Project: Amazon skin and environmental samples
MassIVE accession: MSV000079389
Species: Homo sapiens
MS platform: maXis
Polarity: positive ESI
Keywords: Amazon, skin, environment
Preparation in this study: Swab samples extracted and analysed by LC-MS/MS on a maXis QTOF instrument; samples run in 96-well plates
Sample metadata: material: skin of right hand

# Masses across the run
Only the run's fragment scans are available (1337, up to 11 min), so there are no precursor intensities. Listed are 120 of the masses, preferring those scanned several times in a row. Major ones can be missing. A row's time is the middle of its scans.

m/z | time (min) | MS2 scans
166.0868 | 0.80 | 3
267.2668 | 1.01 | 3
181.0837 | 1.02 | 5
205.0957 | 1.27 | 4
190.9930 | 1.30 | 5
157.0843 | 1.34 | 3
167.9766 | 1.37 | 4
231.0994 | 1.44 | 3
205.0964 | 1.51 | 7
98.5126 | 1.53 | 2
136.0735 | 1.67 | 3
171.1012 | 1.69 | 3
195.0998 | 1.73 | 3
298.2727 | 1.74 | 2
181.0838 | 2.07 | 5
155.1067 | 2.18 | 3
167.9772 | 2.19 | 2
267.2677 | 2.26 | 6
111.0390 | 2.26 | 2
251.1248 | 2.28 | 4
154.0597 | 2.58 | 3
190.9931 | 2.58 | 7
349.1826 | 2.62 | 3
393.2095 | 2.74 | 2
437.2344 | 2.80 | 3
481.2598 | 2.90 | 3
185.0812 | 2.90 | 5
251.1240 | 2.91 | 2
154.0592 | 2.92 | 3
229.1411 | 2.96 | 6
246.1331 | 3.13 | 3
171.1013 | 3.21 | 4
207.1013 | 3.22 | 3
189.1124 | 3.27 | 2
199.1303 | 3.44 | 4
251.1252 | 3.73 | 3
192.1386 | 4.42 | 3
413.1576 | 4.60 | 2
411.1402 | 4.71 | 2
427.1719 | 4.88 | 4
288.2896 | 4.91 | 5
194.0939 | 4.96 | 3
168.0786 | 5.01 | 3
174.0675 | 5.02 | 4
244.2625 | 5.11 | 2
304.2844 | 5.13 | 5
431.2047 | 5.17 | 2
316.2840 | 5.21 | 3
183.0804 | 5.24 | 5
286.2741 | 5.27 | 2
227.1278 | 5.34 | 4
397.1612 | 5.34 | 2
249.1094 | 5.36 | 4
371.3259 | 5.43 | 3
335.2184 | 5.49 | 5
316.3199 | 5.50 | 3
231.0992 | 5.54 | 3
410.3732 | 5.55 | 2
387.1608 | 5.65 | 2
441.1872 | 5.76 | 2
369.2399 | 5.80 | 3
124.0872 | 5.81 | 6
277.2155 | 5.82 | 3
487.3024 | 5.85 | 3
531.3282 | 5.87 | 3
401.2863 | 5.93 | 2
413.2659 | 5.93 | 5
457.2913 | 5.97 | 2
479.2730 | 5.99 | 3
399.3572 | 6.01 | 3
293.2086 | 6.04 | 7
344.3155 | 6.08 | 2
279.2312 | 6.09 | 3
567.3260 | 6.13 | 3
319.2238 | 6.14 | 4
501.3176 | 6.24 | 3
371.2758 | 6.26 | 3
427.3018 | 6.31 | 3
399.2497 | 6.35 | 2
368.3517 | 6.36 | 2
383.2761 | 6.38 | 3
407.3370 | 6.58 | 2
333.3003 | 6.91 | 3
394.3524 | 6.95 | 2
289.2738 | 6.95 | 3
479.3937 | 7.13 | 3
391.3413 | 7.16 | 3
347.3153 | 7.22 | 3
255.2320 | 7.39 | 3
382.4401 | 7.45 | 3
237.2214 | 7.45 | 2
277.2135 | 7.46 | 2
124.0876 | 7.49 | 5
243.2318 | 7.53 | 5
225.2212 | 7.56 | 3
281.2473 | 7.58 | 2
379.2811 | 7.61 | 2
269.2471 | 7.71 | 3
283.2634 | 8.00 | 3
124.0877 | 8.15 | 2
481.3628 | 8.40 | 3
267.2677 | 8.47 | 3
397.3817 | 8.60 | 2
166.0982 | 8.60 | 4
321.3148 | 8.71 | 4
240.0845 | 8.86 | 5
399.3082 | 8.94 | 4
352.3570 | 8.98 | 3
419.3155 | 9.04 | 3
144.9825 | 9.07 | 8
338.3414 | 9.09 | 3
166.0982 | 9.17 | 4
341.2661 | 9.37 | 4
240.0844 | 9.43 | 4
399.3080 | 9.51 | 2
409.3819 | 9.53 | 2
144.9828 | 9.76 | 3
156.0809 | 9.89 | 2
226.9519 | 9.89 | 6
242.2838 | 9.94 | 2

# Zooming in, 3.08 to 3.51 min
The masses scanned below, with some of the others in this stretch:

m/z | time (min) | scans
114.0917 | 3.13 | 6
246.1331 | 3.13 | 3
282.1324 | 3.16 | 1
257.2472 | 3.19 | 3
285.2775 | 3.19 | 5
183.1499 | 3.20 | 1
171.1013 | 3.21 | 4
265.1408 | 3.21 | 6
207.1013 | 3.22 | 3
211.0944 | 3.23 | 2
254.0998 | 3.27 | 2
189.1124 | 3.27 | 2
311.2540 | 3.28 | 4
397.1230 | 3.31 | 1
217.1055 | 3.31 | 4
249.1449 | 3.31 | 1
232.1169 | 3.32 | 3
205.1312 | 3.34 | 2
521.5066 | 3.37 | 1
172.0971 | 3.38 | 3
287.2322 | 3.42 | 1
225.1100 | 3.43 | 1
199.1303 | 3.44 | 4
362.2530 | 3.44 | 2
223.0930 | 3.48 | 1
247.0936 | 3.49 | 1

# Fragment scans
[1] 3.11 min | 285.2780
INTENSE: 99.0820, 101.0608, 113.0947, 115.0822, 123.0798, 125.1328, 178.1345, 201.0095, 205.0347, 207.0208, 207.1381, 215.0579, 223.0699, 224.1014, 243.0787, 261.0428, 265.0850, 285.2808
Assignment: Small ions: 125.1328 C9H17+, 101.0608 C5H9O2+.

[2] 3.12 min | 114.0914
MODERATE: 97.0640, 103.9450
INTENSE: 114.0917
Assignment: Composition C6H12NO+; not identified further. Confidence 0.96.
Assigned peaks:
- 97.0640 C6H9O+ loss of NH3
- 114.0917 C6H12NO+ precursor

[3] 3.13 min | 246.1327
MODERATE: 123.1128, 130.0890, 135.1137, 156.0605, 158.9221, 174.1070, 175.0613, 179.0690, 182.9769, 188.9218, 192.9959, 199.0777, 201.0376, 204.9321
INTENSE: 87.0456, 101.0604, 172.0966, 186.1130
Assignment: Best ion formula, uncertain: C11H20NO5+. A better scan would help confirm this.

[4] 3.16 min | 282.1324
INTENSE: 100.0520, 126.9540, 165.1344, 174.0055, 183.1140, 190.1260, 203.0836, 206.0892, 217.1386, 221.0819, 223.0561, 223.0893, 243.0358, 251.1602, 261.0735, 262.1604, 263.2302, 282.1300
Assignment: Best ion formula, uncertain: C12H21NNaO5+. This ion alone may not settle the call. Some main peaks are unassigned, so the spectrum may be mixed.

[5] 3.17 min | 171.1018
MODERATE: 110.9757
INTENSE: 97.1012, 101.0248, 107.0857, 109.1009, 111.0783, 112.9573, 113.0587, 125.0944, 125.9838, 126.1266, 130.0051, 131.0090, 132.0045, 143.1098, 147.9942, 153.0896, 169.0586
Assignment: Likely formula C9H14O3 ([M+H]+, ion C9H15O3+).

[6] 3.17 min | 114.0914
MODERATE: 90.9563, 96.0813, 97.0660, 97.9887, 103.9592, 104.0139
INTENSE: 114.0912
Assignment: Likely formula C6H11NO ([M+H]+, ion C6H12NO+).

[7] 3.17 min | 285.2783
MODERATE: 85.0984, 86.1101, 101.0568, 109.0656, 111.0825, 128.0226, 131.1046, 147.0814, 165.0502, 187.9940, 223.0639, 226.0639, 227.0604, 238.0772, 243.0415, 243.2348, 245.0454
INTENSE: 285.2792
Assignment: Not annotated.

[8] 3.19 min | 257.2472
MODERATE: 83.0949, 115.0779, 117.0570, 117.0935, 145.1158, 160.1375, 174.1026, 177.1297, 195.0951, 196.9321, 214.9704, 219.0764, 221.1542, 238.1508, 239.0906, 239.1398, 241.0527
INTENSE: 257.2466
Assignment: Best ion formula, uncertain: C16H33O2+. A better scan would help confirm this. Some main peaks are unassigned, so the spectrum may be mixed.

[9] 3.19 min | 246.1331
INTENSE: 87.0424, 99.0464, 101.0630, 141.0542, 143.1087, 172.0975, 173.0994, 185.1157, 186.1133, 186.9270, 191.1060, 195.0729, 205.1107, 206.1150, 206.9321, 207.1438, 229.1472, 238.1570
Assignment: Best ion formula, uncertain: C11H20NO5+. A better scan would help confirm this. Some main peaks are unassigned, so the spectrum may be mixed.

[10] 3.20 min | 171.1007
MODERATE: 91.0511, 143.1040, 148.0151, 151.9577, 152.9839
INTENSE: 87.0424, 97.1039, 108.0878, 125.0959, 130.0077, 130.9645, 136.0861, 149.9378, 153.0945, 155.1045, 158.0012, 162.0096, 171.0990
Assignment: Composition C9H15O3+; not identified further. A better scan would help confirm this. Some main peaks are unassigned, so the spectrum may be mixed.

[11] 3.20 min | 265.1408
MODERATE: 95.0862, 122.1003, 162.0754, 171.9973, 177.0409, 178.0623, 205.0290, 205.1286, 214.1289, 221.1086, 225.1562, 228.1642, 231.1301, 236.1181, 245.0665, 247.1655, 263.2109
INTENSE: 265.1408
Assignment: Best ion formula, uncertain: C13H22NaO4+. This ion alone may not settle the call. Some main peaks are unassigned, so the spectrum may be mixed.

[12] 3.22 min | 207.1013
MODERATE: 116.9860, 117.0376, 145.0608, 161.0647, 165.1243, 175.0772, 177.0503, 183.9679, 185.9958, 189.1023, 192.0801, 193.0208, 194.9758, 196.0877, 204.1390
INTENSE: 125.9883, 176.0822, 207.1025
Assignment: Best ion formula, uncertain: C12H15O3+. Some main peaks are unassigned, so the spectrum may be mixed.

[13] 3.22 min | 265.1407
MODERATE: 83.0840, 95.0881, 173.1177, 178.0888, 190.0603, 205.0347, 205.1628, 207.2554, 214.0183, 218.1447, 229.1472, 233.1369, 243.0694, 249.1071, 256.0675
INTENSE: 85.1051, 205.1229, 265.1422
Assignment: Best ion formula, uncertain: C13H22NaO4+. This ion alone may not settle the call. Some main peaks are unassigned, so the spectrum may be mixed.

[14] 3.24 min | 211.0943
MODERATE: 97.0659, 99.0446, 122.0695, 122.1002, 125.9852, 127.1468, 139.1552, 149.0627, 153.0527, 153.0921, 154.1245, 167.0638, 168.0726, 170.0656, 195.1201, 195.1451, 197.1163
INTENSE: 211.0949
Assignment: Best ion formula, uncertain: C9H16NaO4+. This ion alone may not settle the call. Some main peaks are unassigned, so the spectrum may be mixed.

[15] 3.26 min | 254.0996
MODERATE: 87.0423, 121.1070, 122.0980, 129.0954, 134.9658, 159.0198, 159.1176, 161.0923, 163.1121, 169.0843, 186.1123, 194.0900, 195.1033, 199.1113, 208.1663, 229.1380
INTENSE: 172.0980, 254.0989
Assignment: Best ion formula, uncertain: C10H17NNaO5+. This ion alone may not settle the call.

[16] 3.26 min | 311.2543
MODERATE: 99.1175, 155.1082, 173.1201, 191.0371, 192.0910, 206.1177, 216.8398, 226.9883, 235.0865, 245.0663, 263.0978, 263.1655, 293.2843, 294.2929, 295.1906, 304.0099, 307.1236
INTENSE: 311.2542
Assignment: Small ions: 99.1175 C7H15+.

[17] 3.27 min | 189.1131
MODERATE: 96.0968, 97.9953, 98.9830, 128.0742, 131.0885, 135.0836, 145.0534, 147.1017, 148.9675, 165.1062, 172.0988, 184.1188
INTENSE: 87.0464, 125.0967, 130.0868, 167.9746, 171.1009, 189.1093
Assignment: Likely formula C9H16O4 ([M+H]+, ion C9H17O4+). Some main peaks are unassigned, so the spectrum may be mixed.

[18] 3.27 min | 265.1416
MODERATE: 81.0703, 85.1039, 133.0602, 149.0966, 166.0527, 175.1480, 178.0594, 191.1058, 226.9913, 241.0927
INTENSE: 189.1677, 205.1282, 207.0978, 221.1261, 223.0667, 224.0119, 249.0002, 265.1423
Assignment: Best ion formula, uncertain: C13H22NaO4+. This ion alone may not settle the call. Some main peaks are unassigned, so the spectrum may be mixed.

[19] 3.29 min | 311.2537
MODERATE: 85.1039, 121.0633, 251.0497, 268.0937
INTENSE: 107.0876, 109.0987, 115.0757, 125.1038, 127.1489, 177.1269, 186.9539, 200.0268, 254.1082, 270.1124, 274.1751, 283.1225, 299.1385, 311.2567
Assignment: Small ions: 127.1489 C9H19+.

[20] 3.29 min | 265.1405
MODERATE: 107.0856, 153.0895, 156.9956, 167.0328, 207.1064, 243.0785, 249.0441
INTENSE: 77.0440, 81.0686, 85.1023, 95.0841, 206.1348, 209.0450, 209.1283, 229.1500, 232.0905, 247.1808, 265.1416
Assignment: Best ion formula, uncertain: C13H22NaO4+. This ion alone may not settle the call. Some main peaks are unassigned, so the spectrum may be mixed.

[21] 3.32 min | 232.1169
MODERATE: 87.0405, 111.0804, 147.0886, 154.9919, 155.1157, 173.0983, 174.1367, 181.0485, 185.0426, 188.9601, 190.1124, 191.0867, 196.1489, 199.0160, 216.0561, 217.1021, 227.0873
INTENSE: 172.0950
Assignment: Best ion formula, uncertain: C10H18NO5+. A better scan would help confirm this. Some main peaks are unassigned, so the spectrum may be mixed.

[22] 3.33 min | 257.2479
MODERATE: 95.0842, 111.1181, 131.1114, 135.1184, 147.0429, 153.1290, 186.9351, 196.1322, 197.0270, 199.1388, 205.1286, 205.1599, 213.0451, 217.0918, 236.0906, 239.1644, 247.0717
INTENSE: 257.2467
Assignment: Best ion formula, uncertain: C16H33O2+. Some main peaks are unassigned, so the spectrum may be mixed.

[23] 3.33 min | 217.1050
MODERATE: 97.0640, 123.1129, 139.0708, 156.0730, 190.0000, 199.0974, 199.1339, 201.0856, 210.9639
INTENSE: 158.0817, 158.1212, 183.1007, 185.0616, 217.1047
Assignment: Best ion formula, uncertain: C9H14N4NaO+. A better scan would help confirm this. Some main peaks are unassigned, so the spectrum may be mixed.

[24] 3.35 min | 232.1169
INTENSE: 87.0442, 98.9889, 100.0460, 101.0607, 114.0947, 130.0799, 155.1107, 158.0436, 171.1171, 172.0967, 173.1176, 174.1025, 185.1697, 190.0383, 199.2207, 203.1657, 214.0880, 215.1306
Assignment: Best ion formula, uncertain: C10H18NO5+. A better scan would help confirm this. Some main peaks are unassigned, so the spectrum may be mixed.

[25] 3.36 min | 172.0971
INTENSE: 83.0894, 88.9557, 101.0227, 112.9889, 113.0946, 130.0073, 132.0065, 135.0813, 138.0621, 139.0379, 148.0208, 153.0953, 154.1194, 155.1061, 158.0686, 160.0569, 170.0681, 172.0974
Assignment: Best ion formula, uncertain: C8H14NO3+. Some main peaks are unassigned, so the spectrum may be mixed.

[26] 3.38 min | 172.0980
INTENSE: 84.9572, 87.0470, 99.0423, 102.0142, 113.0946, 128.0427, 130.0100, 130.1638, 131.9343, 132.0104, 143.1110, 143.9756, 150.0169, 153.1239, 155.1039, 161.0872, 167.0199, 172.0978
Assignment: Best ion formula, uncertain: C8H14NO3+. A better scan would help confirm this. Some main peaks are unassigned, so the spectrum may be mixed.

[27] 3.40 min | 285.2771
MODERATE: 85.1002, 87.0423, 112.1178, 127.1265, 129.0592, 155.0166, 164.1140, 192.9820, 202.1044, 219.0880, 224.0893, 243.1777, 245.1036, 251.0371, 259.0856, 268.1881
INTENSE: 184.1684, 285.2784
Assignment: Small ions: 85.1002 C6H13+.

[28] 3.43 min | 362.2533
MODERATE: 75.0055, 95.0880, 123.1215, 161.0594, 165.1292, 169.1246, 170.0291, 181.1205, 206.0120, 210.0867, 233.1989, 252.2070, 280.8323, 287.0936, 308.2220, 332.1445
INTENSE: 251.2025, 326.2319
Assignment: Best ion formula, uncertain: C18H36NO6+. A better scan would help confirm this. Some main peaks are unassigned, so the spectrum may be mixed.

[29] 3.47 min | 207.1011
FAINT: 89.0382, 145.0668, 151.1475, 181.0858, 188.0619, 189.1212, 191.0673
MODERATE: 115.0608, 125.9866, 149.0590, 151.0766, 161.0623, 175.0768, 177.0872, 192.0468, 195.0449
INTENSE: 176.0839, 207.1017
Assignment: Likely formula C12H14O3 ([M+H]+, ion C12H15O3+).

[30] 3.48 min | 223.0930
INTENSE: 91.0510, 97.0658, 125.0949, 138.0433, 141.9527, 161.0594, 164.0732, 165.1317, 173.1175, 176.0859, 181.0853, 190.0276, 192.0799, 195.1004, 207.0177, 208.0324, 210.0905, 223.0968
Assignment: Precursor loses C5H8O4 to 91.0510. Small ions: 97.0658 C6H9O+.

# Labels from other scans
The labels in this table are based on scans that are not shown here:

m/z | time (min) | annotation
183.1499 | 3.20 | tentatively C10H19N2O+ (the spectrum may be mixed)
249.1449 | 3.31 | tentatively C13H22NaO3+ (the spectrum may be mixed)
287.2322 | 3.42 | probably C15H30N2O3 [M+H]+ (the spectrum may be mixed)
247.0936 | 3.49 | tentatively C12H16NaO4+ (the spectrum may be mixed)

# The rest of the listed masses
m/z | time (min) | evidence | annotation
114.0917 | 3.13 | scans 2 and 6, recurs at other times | probably C6H11NO [M+H]+ (perhaps background, or a peak's tail)
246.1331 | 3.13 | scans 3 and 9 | tentatively C11H20NO5+
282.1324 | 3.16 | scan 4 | tentatively C12H21NNaO5+ (the spectrum may be mixed)
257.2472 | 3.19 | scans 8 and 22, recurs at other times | tentatively C16H33O2+ (the spectrum may be mixed) (perhaps background, or a peak's tail)
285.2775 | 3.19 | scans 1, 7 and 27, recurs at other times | unknown (perhaps background, or a peak's tail)
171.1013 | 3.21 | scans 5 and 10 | probably C9H14O3 [M+H]+
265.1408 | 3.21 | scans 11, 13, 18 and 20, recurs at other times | tentatively C13H22NaO4+ (the spectrum may be mixed) (perhaps background, or a peak's tail)
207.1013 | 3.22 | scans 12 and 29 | probably C12H14O3 [M+H]+
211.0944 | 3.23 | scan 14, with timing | probably [M+Na]+ of the molecule that gives 189.1124 (C9H16O4)
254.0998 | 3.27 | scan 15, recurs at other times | tentatively C10H17NNaO5+ (perhaps background, or a peak's tail)
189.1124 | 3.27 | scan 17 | probably C9H16O4 [M+H]+ (the spectrum may be mixed)
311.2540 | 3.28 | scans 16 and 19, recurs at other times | unknown (perhaps background, or a peak's tail)
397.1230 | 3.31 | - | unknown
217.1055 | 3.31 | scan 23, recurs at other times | tentatively C9H14N4NaO+ (the spectrum may be mixed) (perhaps background, or a peak's tail)
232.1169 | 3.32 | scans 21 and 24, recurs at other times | tentatively C10H18NO5+ (the spectrum may be mixed) (perhaps background, or a peak's tail)
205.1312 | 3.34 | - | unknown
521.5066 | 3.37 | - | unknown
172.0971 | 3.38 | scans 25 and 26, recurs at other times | tentatively C8H14NO3+ (the spectrum may be mixed) (perhaps background, or a peak's tail)
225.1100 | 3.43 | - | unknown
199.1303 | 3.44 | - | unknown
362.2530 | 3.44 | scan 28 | tentatively C18H36NO6+ (the spectrum may be mixed)
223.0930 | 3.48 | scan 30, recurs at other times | unknown (perhaps background, or a peak's tail)

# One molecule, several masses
- At 3.27 min, 2 masses probably come from one molecule, C9H16O4: 189.1124 [M+H]+ and 211.0944 [M+Na]+.